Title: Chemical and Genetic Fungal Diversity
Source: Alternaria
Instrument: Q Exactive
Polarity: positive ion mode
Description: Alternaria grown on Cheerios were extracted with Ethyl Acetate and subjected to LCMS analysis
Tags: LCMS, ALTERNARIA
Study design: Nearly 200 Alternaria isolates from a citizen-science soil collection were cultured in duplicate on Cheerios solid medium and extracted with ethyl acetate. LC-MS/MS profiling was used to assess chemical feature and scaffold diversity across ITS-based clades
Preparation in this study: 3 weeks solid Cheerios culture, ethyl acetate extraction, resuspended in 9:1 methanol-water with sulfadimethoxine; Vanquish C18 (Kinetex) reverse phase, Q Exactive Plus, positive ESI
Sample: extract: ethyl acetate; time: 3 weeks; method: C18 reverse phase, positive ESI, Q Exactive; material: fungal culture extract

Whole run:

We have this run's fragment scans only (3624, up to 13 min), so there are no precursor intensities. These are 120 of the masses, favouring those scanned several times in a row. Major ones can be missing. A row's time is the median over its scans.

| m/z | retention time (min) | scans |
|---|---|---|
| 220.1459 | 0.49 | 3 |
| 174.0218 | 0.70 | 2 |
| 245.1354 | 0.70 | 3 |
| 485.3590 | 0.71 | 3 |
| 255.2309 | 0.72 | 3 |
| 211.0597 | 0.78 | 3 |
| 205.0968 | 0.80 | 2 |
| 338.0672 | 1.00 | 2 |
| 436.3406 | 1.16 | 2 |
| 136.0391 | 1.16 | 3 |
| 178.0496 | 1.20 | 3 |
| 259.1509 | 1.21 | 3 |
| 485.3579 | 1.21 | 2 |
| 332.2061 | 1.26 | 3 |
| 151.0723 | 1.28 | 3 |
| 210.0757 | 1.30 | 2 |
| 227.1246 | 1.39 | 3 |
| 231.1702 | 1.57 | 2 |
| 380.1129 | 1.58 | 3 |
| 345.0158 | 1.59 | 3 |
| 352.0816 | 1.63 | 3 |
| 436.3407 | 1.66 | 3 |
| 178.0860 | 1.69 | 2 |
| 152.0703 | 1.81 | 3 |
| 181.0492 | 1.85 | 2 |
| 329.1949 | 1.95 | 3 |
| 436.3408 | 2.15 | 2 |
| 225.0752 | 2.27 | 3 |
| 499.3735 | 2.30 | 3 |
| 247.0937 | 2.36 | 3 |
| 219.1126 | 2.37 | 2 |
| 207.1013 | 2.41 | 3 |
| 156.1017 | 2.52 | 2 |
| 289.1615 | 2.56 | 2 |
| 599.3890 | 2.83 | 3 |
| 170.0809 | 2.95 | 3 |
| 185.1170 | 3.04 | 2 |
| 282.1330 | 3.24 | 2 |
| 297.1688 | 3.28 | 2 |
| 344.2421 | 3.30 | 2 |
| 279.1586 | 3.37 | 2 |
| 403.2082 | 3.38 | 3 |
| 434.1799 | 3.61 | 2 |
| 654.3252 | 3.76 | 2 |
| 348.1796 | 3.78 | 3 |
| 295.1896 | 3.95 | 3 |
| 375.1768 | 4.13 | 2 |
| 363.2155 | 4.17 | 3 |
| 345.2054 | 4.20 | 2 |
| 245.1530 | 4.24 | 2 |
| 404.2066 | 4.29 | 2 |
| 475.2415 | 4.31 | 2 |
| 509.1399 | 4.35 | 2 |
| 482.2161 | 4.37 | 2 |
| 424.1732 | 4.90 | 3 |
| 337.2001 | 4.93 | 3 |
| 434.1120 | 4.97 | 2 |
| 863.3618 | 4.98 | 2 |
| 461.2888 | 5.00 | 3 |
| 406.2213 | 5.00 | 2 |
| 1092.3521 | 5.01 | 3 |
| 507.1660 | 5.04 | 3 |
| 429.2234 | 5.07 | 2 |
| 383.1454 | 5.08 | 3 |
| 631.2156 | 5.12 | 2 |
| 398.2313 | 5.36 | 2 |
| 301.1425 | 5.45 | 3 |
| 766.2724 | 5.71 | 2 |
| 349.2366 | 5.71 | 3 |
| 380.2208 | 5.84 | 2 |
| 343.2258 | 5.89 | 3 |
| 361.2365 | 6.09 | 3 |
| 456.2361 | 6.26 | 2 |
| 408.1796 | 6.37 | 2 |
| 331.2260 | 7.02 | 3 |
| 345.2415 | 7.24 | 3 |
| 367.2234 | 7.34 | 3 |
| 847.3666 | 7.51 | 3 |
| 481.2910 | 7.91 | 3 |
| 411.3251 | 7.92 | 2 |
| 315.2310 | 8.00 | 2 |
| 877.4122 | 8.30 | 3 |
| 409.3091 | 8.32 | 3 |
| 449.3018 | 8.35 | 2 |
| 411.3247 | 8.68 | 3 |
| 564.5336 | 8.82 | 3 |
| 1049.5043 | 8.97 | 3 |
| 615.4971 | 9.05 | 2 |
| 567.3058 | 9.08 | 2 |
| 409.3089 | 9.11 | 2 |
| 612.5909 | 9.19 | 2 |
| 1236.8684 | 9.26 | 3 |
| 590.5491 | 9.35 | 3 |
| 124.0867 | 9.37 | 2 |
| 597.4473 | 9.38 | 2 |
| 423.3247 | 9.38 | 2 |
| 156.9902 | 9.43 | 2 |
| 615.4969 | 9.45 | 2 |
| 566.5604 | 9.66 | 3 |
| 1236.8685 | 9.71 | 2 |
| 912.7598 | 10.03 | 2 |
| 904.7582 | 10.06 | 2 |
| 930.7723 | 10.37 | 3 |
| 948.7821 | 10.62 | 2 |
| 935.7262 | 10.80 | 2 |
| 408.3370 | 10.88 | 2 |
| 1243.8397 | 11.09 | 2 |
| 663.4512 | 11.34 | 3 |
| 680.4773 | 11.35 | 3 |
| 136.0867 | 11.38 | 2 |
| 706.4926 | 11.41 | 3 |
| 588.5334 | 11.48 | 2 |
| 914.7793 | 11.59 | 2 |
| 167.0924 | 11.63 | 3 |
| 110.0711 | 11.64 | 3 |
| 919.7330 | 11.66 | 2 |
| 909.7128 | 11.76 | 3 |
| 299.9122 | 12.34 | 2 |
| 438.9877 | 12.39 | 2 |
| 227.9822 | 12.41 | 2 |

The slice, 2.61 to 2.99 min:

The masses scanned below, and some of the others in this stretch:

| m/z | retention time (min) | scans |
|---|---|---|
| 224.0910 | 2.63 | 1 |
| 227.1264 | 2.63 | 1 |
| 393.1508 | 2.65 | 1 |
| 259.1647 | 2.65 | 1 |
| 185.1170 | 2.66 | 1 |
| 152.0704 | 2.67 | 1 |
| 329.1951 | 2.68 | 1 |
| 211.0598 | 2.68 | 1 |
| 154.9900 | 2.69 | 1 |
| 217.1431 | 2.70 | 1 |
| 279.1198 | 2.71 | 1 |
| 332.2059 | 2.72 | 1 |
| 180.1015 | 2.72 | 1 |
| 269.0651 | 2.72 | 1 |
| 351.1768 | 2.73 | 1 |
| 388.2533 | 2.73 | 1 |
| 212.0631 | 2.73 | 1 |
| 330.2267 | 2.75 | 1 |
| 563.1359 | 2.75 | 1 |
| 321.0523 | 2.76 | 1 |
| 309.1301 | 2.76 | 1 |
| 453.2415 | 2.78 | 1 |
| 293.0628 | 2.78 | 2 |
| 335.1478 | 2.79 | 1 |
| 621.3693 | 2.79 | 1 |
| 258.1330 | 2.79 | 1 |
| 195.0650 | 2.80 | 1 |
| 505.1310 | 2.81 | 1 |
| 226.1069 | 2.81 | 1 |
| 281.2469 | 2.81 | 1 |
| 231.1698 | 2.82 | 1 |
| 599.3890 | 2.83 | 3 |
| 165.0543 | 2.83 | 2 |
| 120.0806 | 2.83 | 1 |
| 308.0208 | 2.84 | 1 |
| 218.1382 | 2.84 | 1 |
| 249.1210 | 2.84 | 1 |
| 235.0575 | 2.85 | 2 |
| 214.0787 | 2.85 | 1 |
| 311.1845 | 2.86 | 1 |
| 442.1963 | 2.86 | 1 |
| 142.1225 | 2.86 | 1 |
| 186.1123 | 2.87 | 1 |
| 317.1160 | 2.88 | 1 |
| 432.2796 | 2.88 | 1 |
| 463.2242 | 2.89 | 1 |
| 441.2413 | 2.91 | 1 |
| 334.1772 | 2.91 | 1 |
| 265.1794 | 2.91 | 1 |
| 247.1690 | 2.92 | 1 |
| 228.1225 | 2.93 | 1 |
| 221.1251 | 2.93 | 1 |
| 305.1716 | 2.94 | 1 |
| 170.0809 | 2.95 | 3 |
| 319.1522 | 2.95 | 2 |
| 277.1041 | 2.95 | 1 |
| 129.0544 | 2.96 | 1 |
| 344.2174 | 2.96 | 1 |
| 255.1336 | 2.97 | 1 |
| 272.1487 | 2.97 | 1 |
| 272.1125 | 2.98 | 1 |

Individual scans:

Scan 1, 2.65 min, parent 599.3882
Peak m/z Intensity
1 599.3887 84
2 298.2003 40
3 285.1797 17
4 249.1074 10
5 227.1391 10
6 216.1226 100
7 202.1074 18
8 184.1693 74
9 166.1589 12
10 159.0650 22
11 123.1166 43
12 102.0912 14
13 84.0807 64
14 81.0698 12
Ion formula probably C31H55N2O9+.
Annotated peaks:
  m/z 81.0698 C6H9+
  m/z 84.0807 C5H10N+
  m/z 102.0912 C5H12NO+
  m/z 123.1166 C9H15+
  m/z 159.0650 C7H11O4+
  m/z 166.1589 C11H20N+
  m/z 184.1693 C11H22NO+
  m/z 202.1074 C9H16NO4+
  m/z 216.1226 C10H18NO4+
  m/z 227.1391 C11H19N2O3+
  m/z 249.1074 C9H17N2O6+
  m/z 285.1797 C14H25N2O4+
  m/z 298.2003 C16H28NO4+
  m/z 599.3887 C31H55N2O9+ (precursor)

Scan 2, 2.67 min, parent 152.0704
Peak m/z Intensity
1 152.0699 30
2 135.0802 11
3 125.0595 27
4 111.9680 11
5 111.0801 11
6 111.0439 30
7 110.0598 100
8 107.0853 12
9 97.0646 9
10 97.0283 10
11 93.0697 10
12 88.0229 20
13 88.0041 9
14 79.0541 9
Likely formula C8H9NO2 ([M+H]+, ion C8H10NO2+).
Annotated peaks:
  m/z 79.0541 C6H7+ loss of C2H3NO2
  m/z 93.0697 C7H9+ loss of CHNO2
  m/z 97.0283 C5H5O2+ loss of C3H5N
  m/z 97.0646 C6H9O+ loss of C2HNO
  m/z 110.0598 C6H8NO+ loss of C2H2O
  m/z 111.0439 C6H7O2+ loss of C2H3N
  m/z 125.0595 C7H9O2+ loss of HCN
  m/z 152.0699 C8H10NO2+ (precursor)
Structure candidates for C8H9NO2 [M+H]+, most likely first:
  Acetaminophen, CC(=O)Nc1ccc(O)cc1, p=0.31
  3-Acetamidophenol, CC(=O)Nc1cccc(O)c1, p=0.08
  something else, p=0.61

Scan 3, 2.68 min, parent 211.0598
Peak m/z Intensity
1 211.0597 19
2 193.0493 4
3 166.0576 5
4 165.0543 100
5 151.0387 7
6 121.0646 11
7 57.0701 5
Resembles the [M+H]+ spectrum of methyl 4,6-dihydroxy-2,3-dimethylbenzoate (COC(=O)c1c(O)cc(O)c(C)c1C, m/z 197.0808); the precursor differs by +O -H2. So [M+H]+ of C10H10O5. The scaffold is a hypothesis.
Annotated peaks:
  m/z 151.0387 C8H7O3+ loss of C2H4O2
  m/z 165.0543 C9H9O3+ loss of CH2O2
  m/z 211.0597 C10H11O5+ (precursor)

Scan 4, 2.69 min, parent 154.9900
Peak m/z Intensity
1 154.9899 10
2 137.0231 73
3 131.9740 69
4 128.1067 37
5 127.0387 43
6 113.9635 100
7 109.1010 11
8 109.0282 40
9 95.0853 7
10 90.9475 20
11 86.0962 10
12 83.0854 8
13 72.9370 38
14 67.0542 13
Likely iron adduct ion: FeC4H7N2O+.

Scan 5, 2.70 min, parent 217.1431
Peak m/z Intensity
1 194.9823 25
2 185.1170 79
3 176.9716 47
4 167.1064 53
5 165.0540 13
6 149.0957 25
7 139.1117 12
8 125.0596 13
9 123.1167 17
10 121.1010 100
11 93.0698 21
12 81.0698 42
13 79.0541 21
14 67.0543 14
Likely formula C11H20O4 ([M+H]+, ion C11H21O4+).
Annotated peaks:
  m/z 67.0543 C5H7+ loss of C6H14O4
  m/z 79.0541 C6H7+
  m/z 81.0698 C6H9+ loss of C5H12O4
  m/z 93.0698 C7H9+
  m/z 121.1010 C9H13+
  m/z 123.1167 C9H15+ loss of C2H6O4
  m/z 139.1117 C9H15O+ loss of C2H6O3
  m/z 149.0957 C10H13O+
  m/z 167.1064 C10H15O2+
  m/z 185.1170 C10H17O3+ loss of CH4O

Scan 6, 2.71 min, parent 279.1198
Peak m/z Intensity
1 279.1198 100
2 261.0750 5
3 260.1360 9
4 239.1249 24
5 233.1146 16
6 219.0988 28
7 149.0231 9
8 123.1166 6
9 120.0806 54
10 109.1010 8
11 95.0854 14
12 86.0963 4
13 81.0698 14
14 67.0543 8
Precursor loses CH2O2 to 233.1146, C2H4O2 to 219.0988. By mass alone: 123.1166 C9H15+, 120.0806 C8H10N+, 109.1010 C8H13+, 95.0854 C7H11+, 86.0963 C5H12N+, 81.0698 C6H9+, 67.0543 C5H7+. Often a marker: 120.0806 (phenylalanine immonium); isomers are possible.

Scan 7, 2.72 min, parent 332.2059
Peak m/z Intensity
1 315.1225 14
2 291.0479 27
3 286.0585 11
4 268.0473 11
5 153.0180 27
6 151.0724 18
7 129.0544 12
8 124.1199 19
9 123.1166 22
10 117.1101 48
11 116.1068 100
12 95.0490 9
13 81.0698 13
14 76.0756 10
Ion formula probably C16H30NO6+. A better scan would help confirm this.
Annotated peaks:
  m/z 81.0698 C6H9+
  m/z 95.0490 C6H7O+
  m/z 123.1166 C9H15+
  m/z 129.0544 C6H9O3+
  m/z 153.0180 C7H5O4+

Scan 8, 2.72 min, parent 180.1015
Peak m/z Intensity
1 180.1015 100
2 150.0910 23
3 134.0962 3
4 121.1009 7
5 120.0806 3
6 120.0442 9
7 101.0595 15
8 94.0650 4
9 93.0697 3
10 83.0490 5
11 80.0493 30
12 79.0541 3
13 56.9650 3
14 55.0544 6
Ion formula C10H14NO2+; adduct and structure open.
Annotated peaks:
  m/z 55.0544 C4H7+ loss of C6H7NO2
  m/z 79.0541 C6H7+ loss of C4H7NO2
  m/z 80.0493 C5H6N+ loss of C5H8O2
  m/z 83.0490 C5H7O+ loss of C5H7NO
  m/z 93.0697 C7H9+ loss of C3H5NO2
  m/z 94.0650 C6H8N+ loss of C4H6O2
  m/z 101.0595 C5H9O2+ loss of C5H5N
  m/z 120.0442 C7H6NO+ loss of C3H8O
  m/z 120.0806 C8H10N+ loss of C2H4O2
  m/z 121.1009 C9H13+ loss of CHNO2
  m/z 134.0962 C9H12N+ loss of CH2O2
  m/z 150.0910 C9H12NO+ loss of CH2O
  m/z 180.1015 C10H14NO2+ (precursor)

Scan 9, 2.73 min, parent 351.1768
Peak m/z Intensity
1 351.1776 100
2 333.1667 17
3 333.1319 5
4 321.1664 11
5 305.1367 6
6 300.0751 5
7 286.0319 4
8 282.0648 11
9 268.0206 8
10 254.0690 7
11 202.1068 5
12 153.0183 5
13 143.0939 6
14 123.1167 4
Ion formula probably C17H28NaO6+.

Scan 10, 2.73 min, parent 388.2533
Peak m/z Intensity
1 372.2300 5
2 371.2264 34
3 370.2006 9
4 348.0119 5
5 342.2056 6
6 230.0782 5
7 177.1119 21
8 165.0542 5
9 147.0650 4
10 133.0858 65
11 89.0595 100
Likely Octaethylene glycol, OCCOCCOCCOCCOCCOCCOCCOCCO (C16H34O9, [M+NH4]+). Class: Organooxygen compounds.
Annotated peaks:
  m/z 89.0595 C4H9O2+ (piece *CCOCCO)
  m/z 133.0858 C6H13O3+ (piece *CCOCCOCCO)
  m/z 147.0650 C6H11O4+
  m/z 165.0542 C9H9O3+
  m/z 177.1119 C8H17O4+ (piece *CCOCCOCCOCCO)
  m/z 371.2264 C16H35O9+ loss of NH3
Structure candidates for C16H34O9 [M+NH4]+, most likely first:
  Octaethylene glycol, OCCOCCOCCOCCOCCOCCOCCOCCO, p=0.88
  something else, p=0.12

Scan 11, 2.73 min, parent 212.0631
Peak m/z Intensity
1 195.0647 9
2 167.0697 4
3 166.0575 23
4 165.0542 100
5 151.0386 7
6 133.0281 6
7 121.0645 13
Likely formula C10H10O5 ([M+H]+, ion C10H11O5+). What was isolated is the M+1 isotope of that ion.

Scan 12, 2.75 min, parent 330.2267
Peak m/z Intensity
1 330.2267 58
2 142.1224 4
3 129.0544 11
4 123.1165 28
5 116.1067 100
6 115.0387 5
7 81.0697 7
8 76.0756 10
Likely formula C17H31NO5 ([M+H]+, ion C17H32NO5+).
Annotated peaks:
  m/z 76.0756 C3H10NO+
  m/z 81.0697 C6H9+
  m/z 115.0387 C5H7O3+
  m/z 116.1067 C6H14NO+
  m/z 123.1165 C9H15+
  m/z 129.0544 C6H9O3+
  m/z 142.1224 C8H16NO+ loss of C9H16O4
  m/z 330.2267 C17H32NO5+ (precursor)
Structure candidates for C17H31NO5 [M+H]+, most likely first:
  COCCN1C(C)(C)CC(OC(=O)CCCC(=O)O)CC1(C)C (in silico), p=0.09
  COCCN1C(C)(C)CC(OC(=O)CCC(=O)OC)CC1(C)C (in silico), p=0.06
  something else, p=0.85

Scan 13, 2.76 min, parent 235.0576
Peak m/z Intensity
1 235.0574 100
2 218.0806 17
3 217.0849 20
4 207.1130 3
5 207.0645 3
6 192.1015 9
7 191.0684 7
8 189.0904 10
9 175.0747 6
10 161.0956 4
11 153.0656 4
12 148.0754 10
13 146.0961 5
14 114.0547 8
Ion formula probably C10H12NaO5+. Another ion of the same compound would help confirm this.

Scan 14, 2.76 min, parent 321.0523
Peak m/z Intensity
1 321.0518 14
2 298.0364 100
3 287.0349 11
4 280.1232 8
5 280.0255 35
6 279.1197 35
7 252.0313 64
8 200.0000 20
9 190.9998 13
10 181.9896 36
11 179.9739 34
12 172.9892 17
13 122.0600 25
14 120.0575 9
Likely iron adduct ion: FeC13H17N2O4+.

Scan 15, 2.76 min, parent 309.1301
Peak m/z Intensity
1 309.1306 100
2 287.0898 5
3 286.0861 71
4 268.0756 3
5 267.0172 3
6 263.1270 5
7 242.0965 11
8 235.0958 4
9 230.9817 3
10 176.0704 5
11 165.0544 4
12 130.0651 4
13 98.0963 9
Ion formula probably C14H22NaO6+. Another ion of the same compound would help confirm this.

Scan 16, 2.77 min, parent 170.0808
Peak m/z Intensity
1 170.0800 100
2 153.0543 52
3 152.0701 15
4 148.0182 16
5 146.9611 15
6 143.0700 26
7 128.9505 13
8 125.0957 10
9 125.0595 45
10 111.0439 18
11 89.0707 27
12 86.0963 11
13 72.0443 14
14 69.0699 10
Ion formula C8H12NO3+; adduct and structure open.
Annotated peaks:
  m/z 69.0699 C5H9+ loss of C3H3NO3
  m/z 72.0443 C3H6NO+ loss of C5H6O2
  m/z 86.0963 C5H12N+ loss of C3O3
  m/z 111.0439 C6H7O2+ loss of C2H5NO
  m/z 125.0595 C7H9O2+ loss of CH3NO
  m/z 143.0700 C7H11O3+ loss of HCN
  m/z 152.0701 C8H10NO2+ loss of H2O
  m/z 153.0543 C8H9O3+ loss of NH3
  m/z 170.0800 C8H12NO3+ (precursor)

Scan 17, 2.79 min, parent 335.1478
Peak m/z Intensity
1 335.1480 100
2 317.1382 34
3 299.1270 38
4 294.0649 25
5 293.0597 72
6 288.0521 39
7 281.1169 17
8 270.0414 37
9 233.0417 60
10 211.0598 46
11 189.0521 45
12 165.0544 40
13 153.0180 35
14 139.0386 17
Ion formula probably C18H23O6+. Much of the strong signal is not assigned to this ion.

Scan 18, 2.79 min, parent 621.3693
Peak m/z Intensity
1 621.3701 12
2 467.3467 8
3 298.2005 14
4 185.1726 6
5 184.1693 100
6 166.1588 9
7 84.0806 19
By mass alone: 166.1588 C11H20N+, 84.0806 C5H10N+. Often a marker: 84.0806 (lysine or pipecolate immonium); isomers are possible.

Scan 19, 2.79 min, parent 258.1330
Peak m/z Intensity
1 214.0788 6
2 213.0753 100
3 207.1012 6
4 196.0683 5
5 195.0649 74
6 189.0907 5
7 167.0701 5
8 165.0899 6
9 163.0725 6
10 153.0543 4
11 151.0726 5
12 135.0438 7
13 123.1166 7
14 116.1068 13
Likely formula C12H16O5 ([M+NH4]+, ion C12H20NO5+).
Annotated peaks:
  m/z 123.1166 C9H15+ loss of C3H5NO5
  m/z 135.0438 C8H7O2+
  m/z 153.0543 C8H9O3+ loss of C4H11NO2
  m/z 165.0899 C10H13O2+ loss of C2H7NO3
  m/z 167.0701 C9H11O3+ loss of C3H9NO2
  m/z 195.0649 C10H11O4+
  m/z 213.0753 C10H13O5+ loss of C2H7N

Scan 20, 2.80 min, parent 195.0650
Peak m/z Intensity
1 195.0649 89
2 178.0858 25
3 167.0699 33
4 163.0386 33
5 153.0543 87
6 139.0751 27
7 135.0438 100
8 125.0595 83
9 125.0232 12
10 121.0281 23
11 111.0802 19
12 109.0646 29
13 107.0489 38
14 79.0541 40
Ion formula C10H11O4+; adduct and structure open.
Annotated peaks:
  m/z 79.0541 C6H7+ loss of C4H4O4
  m/z 107.0489 C7H7O+ loss of C3H4O3
  m/z 109.0646 C7H9O+ loss of C3H2O3
  m/z 111.0802 C7H11O+ loss of C3O3
  m/z 121.0281 C7H5O2+ loss of C3H6O2
  m/z 125.0232 C6H5O3+ loss of C4H6O
  m/z 125.0595 C7H9O2+ loss of C3H2O2
  m/z 135.0438 C8H7O2+ loss of C2H4O2
  m/z 139.0751 C8H11O2+ loss of C2O2
  m/z 153.0543 C8H9O3+ loss of C2H2O
  m/z 163.0386 C9H7O3+ loss of CH4O
  m/z 167.0699 C9H11O3+ loss of CO
  m/z 195.0649 C10H11O4+ (precursor)

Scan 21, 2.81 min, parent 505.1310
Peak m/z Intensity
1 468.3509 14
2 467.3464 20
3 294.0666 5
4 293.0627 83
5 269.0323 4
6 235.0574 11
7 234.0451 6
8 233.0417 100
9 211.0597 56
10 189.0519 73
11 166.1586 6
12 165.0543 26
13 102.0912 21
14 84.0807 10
Likely formula C22H26O12 ([M+Na]+, ion C22H26NaO12+).
Annotated peaks:
  m/z 165.0543 C9H9O3+
  m/z 189.0519 C9H10NaO3+
  m/z 211.0597 C10H11O5+
  m/z 233.0417 C10H10NaO5+
  m/z 235.0574 C10H12NaO5+
  m/z 293.0627 C12H14NaO7+

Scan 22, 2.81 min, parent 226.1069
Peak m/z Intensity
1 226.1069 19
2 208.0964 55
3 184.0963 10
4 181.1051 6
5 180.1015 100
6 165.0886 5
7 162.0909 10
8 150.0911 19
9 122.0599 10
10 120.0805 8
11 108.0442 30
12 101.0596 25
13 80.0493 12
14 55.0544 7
Likely formula C11H15NO4 ([M+H]+, ion C11H16NO4+).
Annotated peaks:
  m/z 55.0544 C4H7+ loss of C7H9NO4
  m/z 80.0493 C5H6N+ loss of C6H10O4
  m/z 101.0596 C5H9O2+ loss of C6H7NO2
  m/z 108.0442 C6H6NO+ loss of C5H10O3
  m/z 120.0805 C8H10N+ loss of C3H6O4
  m/z 122.0599 C7H8NO+ loss of C4H8O3
  m/z 150.0911 C9H12NO+ loss of C2H4O3
  m/z 162.0909 C10H12NO+ loss of CH2O2 + H2O
  m/z 180.1015 C10H14NO2+ loss of CH2O2
  m/z 184.0963 C9H14NO3+ loss of C2H2O
  m/z 208.0964 C11H14NO3+ loss of H2O
  m/z 226.1069 C11H16NO4+ (precursor)
Structure candidates for C11H15NO4 [M+H]+, most likely first:
  5-[2-formyl-5-(hydroxymethyl)pyrrol-1-yl]pentanoic acid, O=Cc1ccc(CO)n1CCCCC(=O)O (in silico), p=0.11
  something else, p=0.89

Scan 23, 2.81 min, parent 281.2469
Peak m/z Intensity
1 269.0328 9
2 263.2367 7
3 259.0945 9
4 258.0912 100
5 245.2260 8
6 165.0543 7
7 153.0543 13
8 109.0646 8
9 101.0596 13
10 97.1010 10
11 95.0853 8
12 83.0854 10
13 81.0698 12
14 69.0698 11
Ion formula C18H33O2+; adduct and structure open. Much of the strong signal is not assigned to this ion.

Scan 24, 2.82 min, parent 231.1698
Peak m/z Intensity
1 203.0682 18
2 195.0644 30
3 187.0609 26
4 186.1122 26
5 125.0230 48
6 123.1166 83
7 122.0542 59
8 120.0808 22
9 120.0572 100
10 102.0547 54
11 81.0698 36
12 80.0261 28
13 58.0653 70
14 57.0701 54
Likely formula C11H19NO3 ([M+NH4]+, ion C11H23N2O3+).
Annotated peaks:
  m/z 57.0701 C4H9+ loss of C7H14N2O3
  m/z 58.0653 C3H8N+ loss of C8H15NO3
  m/z 80.0261 C5H4O+•
  m/z 81.0698 C6H9+ loss of C5H14N2O3
  m/z 102.0547 C4H8NO2+ loss of C7H15NO
  m/z 120.0572 C8H8O+•
  m/z 120.0808 C8H10N+
  m/z 123.1166 C9H15+ loss of C2H8N2O3
  m/z 125.0230 C6H5O3+
  m/z 186.1122 C9H16NO3+ loss of C2H7N

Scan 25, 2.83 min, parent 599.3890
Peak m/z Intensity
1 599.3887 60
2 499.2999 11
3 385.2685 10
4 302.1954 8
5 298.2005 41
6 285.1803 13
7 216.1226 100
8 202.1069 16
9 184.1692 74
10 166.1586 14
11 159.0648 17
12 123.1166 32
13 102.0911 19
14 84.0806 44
Ion formula probably C31H55N2O9+.
Annotated peaks:
  m/z 84.0806 C5H10N+
  m/z 102.0911 C5H12NO+
  m/z 123.1166 C9H15+
  m/z 159.0648 C7H11O4+
  m/z 166.1586 C11H20N+
  m/z 184.1692 C11H22NO+
  m/z 202.1069 C9H16NO4+
  m/z 216.1226 C10H18NO4+
  m/z 285.1803 C14H25N2O4+
  m/z 298.2005 C16H28NO4+
  m/z 302.1954 C15H28NO5+
  m/z 385.2685 C20H37N2O5+
  m/z 499.2999 C25H43N2O8+ loss of C6H12O
  m/z 599.3887 C31H55N2O9+ (precursor)

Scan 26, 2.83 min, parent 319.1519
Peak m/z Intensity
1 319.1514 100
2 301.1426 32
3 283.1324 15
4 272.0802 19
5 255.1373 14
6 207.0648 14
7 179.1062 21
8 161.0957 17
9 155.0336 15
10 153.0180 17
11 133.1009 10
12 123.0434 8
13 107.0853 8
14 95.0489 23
Precursor loses H2O to 301.1426, CH2O2 + H2O to 255.1373. By mass alone: 155.0336 C7H7O4+, 133.1009 C10H13+, 123.0434 C7H7O2+, 107.0853 C8H11+, 95.0489 C6H7O+.

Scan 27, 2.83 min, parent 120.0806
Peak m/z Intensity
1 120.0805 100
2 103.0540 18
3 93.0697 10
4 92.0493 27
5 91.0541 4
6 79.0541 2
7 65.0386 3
Ion formula C8H10N+; adduct and structure open.
Annotated peaks:
  m/z 65.0386 C5H5+ loss of C3H5N
  m/z 79.0541 C6H7+ loss of C2H3N
  m/z 91.0541 C7H7+ loss of CH3N
  m/z 92.0493 C6H6N+ loss of C2H4
  m/z 93.0697 C7H9+ loss of HCN
  m/z 103.0540 C8H7+ loss of NH3
  m/z 120.0805 C8H10N+ (precursor)

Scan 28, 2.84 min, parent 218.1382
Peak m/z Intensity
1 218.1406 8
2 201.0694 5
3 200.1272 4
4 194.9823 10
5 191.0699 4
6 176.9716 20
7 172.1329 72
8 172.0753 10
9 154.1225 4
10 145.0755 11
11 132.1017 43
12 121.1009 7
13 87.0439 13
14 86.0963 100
Ion formula C10H20NO4+; adduct and structure open. Class: Carboxylic acids and derivatives.
Annotated peaks:
  m/z 86.0963 C5H12N+ loss of C5H8O4
  m/z 87.0439 C4H7O2+ loss of C6H13NO2
  m/z 121.1009 C9H13+
  m/z 132.1017 C6H14NO2+ loss of C4H6O2
  m/z 154.1225 C9H16NO+ loss of CH2O2 + H2O
  m/z 172.1329 C9H18NO2+ loss of CH2O2
  m/z 200.1272 C10H18NO3+ loss of H2O
  m/z 218.1406 C10H20NO4+ (precursor)

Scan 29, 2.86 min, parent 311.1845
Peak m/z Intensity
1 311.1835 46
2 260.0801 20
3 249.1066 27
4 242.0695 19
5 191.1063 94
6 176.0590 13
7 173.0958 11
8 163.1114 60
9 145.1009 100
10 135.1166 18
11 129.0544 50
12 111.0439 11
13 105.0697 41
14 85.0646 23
Ion formula C17H27O5+; adduct and structure open.
Annotated peaks:
  m/z 85.0646 C5H9O+
  m/z 105.0697 C8H9+
  m/z 111.0439 C6H7O2+
  m/z 129.0544 C6H9O3+ loss of C11H18O2
  m/z 135.1166 C10H15+ loss of C7H12O5
  m/z 145.1009 C11H13+ loss of C6H14O5
  m/z 163.1114 C11H15O+ loss of C6H12O4
  m/z 191.1063 C12H15O2+ loss of C5H12O3
  m/z 311.1835 C17H27O5+ (precursor)

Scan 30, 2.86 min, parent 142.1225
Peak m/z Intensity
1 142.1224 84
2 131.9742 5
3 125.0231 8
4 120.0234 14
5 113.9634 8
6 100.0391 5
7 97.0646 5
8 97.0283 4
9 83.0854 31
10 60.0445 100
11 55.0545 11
Likely formula C8H15NO ([M+H]+, ion C8H16NO+).
Annotated peaks:
  m/z 55.0545 C4H7+ loss of C4H9NO
  m/z 60.0445 C2H6NO+ loss of C6H10
  m/z 83.0854 C6H11+ loss of C2H5NO
  m/z 97.0646 C6H9O+ loss of C2H7N
  m/z 142.1224 C8H16NO+ (precursor)
Structure candidates for C8H15NO [M+H]+, most likely first:
  N-Cyclohexylacetamide, CC(=O)NC1CCCCC1, p=0.47
  something else, p=0.53

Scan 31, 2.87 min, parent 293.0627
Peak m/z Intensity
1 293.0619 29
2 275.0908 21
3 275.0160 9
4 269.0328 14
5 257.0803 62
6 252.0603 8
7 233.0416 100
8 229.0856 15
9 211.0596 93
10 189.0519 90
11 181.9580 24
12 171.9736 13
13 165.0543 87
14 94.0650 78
Likely formula C12H14O7 ([M+Na]+, ion C12H14NaO7+).
Annotated peaks:
  m/z 165.0543 C9H9O3+ loss of C3H5NaO4
  m/z 189.0519 C9H10NaO3+ loss of C3H4O4
  m/z 211.0596 C10H11O5+ loss of C2H3NaO2
  m/z 233.0416 C10H10NaO5+ loss of C2H4O2
  m/z 293.0619 C12H14NaO7+ (precursor)

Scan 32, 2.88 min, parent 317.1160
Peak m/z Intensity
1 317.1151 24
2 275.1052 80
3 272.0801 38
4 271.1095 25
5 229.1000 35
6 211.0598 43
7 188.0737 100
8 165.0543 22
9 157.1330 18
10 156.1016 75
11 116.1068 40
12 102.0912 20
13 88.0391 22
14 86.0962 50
Likely formula C13H20N2O5S ([M+H]+, ion C13H21N2O5S+).
Annotated peaks:
  m/z 86.0962 C5H12N+
  m/z 88.0391 C3H6NO2+
  m/z 102.0912 C5H12NO+
  m/z 116.1068 C6H14NO+
  m/z 156.1016 C8H14NO2+ loss of C5H7NO3S
  m/z 157.1330 C8H17N2O+ loss of C5H4O4S
  m/z 165.0543 C9H9O3+ loss of C4H12N2O2S
  m/z 188.0737 C8H14NO2S+ loss of C5H7NO3
  m/z 211.0598 C10H11O5+ loss of C3H10N2S
  m/z 229.1000 C10H17N2O2S+ loss of C3H4O3
  m/z 271.1095 C12H19N2O3S+ loss of CH2O2
  m/z 275.1052 C11H19N2O4S+ loss of C2H2O
  m/z 317.1151 C13H21N2O5S+ (precursor)

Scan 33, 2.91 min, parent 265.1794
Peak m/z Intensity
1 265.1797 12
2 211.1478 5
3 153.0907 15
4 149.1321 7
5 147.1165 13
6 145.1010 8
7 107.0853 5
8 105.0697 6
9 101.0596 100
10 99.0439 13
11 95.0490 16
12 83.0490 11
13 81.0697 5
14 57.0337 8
Ion formula C16H25O3+; adduct and structure open.
Annotated peaks:
  m/z 57.0337 C3H5O+
  m/z 81.0697 C6H9+ loss of C10H16O3
  m/z 83.0490 C5H7O+ loss of C11H18O2
  m/z 95.0490 C6H7O+ loss of C10H18O2
  m/z 99.0439 C5H7O2+ loss of C11H18O
  m/z 101.0596 C5H9O2+ loss of C11H16O
  m/z 105.0697 C8H9+ loss of C8H16O3
  m/z 107.0853 C8H11+ loss of C8H14O3
  m/z 145.1010 C11H13+ loss of C5H12O3
  m/z 147.1165 C11H15+ loss of C5H10O3
  m/z 149.1321 C11H17+ loss of C5H8O3
  m/z 153.0907 C9H13O2+ loss of C7H12O
  m/z 211.1478 C16H19+ loss of 3 H2O
  m/z 265.1797 C16H25O3+ (precursor)

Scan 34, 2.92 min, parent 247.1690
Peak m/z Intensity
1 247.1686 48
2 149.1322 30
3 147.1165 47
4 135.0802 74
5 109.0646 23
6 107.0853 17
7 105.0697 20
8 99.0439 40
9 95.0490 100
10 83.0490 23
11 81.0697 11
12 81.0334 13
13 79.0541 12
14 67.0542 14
Ion formula C16H23O2+; adduct and structure open.
Annotated peaks:
  m/z 67.0542 C5H7+ loss of C11H16O2
  m/z 79.0541 C6H7+ loss of C10H16O2
  m/z 81.0334 C5H5O+ loss of C11H18O
  m/z 81.0697 C6H9+ loss of C10H14O2
  m/z 83.0490 C5H7O+ loss of C11H16O
  m/z 95.0490 C6H7O+ loss of C10H16O
  m/z 99.0439 C5H7O2+ loss of C11H16
  m/z 105.0697 C8H9+ loss of C8H14O2
  m/z 107.0853 C8H11+ loss of C8H12O2
  m/z 109.0646 C7H9O+ loss of C9H14O
  m/z 135.0802 C9H11O+ loss of C7H12O
  m/z 147.1165 C11H15+ loss of C5H8O2
  m/z 149.1322 C11H17+ loss of C5H6O2
  m/z 247.1686 C16H23O2+ (precursor)

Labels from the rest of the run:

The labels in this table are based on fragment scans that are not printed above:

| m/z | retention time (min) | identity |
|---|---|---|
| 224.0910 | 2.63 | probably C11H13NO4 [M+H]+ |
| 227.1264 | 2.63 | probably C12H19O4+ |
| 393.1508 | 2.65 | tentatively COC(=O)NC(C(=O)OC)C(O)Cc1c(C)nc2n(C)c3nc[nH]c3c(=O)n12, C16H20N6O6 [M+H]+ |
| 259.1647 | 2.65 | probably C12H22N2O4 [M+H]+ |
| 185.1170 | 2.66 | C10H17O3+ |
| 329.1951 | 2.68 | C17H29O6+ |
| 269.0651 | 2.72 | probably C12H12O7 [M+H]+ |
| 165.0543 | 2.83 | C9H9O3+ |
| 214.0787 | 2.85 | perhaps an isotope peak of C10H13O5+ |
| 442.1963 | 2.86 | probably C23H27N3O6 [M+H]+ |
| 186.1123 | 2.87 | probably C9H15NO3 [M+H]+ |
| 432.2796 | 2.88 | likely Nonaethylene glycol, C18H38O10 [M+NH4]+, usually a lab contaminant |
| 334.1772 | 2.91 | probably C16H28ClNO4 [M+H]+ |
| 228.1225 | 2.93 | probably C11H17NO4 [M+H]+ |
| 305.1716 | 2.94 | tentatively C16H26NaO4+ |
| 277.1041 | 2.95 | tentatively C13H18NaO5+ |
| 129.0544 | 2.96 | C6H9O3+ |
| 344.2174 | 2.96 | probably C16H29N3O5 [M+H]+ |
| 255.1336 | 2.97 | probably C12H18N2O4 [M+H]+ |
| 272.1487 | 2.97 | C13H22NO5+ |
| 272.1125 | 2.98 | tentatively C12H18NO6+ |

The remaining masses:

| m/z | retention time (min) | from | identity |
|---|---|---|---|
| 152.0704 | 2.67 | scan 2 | probably C8H9NO2 [M+H]+ |
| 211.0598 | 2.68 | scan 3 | probably C10H10O5 [M+H]+ |
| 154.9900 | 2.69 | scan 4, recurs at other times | probably an iron adduct ion (perhaps background, or a peak's tail) |
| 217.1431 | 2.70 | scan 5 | probably C11H20O4 [M+H]+ |
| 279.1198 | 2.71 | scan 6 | unknown |
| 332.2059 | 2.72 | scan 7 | tentatively C16H30NO6+ |
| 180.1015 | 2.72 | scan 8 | C10H14NO2+ |
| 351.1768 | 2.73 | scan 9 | tentatively C17H28NaO6+ |
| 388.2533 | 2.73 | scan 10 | likely Octaethylene glycol, C16H34O9 [M+NH4]+, usually a lab contaminant |
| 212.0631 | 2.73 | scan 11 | perhaps an isotope peak of C10H11O5+ |
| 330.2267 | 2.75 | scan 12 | probably C17H31NO5 [M+H]+ |
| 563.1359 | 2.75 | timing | probably [2M+Na]+ of the molecule that gives 293.0628 (C12H14O7) |
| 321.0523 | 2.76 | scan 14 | probably an iron adduct ion |
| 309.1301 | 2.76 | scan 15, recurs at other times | tentatively C14H22NaO6+ (perhaps background, or a peak's tail) |
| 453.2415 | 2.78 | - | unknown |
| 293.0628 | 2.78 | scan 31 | probably C12H14O7 [M+Na]+ |
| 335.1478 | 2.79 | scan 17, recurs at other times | tentatively C18H23O6+ (the spectrum may be mixed) (perhaps background, or a peak's tail) |
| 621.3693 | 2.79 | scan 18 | unknown |
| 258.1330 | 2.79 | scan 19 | probably C12H16O5 [M+NH4]+ |
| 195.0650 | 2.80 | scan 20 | C10H11O4+ |
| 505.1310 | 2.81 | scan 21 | probably C22H26O12 [M+Na]+ |
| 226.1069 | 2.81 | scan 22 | probably C11H15NO4 [M+H]+ |
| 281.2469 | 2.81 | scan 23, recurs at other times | probably C18H33O2+ (the spectrum may be mixed) (perhaps background, or a peak's tail) |
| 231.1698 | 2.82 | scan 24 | probably C11H19NO3 [M+NH4]+ |
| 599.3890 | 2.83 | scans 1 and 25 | tentatively C31H55N2O9+ |
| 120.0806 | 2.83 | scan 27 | C8H10N+ |
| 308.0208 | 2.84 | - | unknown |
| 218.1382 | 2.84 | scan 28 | C10H20NO4+ |
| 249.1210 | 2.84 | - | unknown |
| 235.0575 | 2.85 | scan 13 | tentatively C10H12NaO5+ |
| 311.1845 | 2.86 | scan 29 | C17H27O5+ |
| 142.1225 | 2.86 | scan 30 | probably C8H15NO [M+H]+ |
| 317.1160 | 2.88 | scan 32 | probably C13H20N2O5S [M+H]+ |
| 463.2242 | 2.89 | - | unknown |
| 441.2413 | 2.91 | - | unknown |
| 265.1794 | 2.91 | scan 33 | C16H25O3+ |
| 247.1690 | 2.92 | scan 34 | C16H23O2+ |
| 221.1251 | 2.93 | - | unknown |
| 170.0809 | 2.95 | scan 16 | C8H12NO3+ |
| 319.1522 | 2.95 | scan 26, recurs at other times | unknown (perhaps background, or a peak's tail) |

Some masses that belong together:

- At 2.78 min, 2 masses probably come from one molecule, C12H14O7: 293.0628 [M+Na]+ and 563.1359 [2M+Na]+.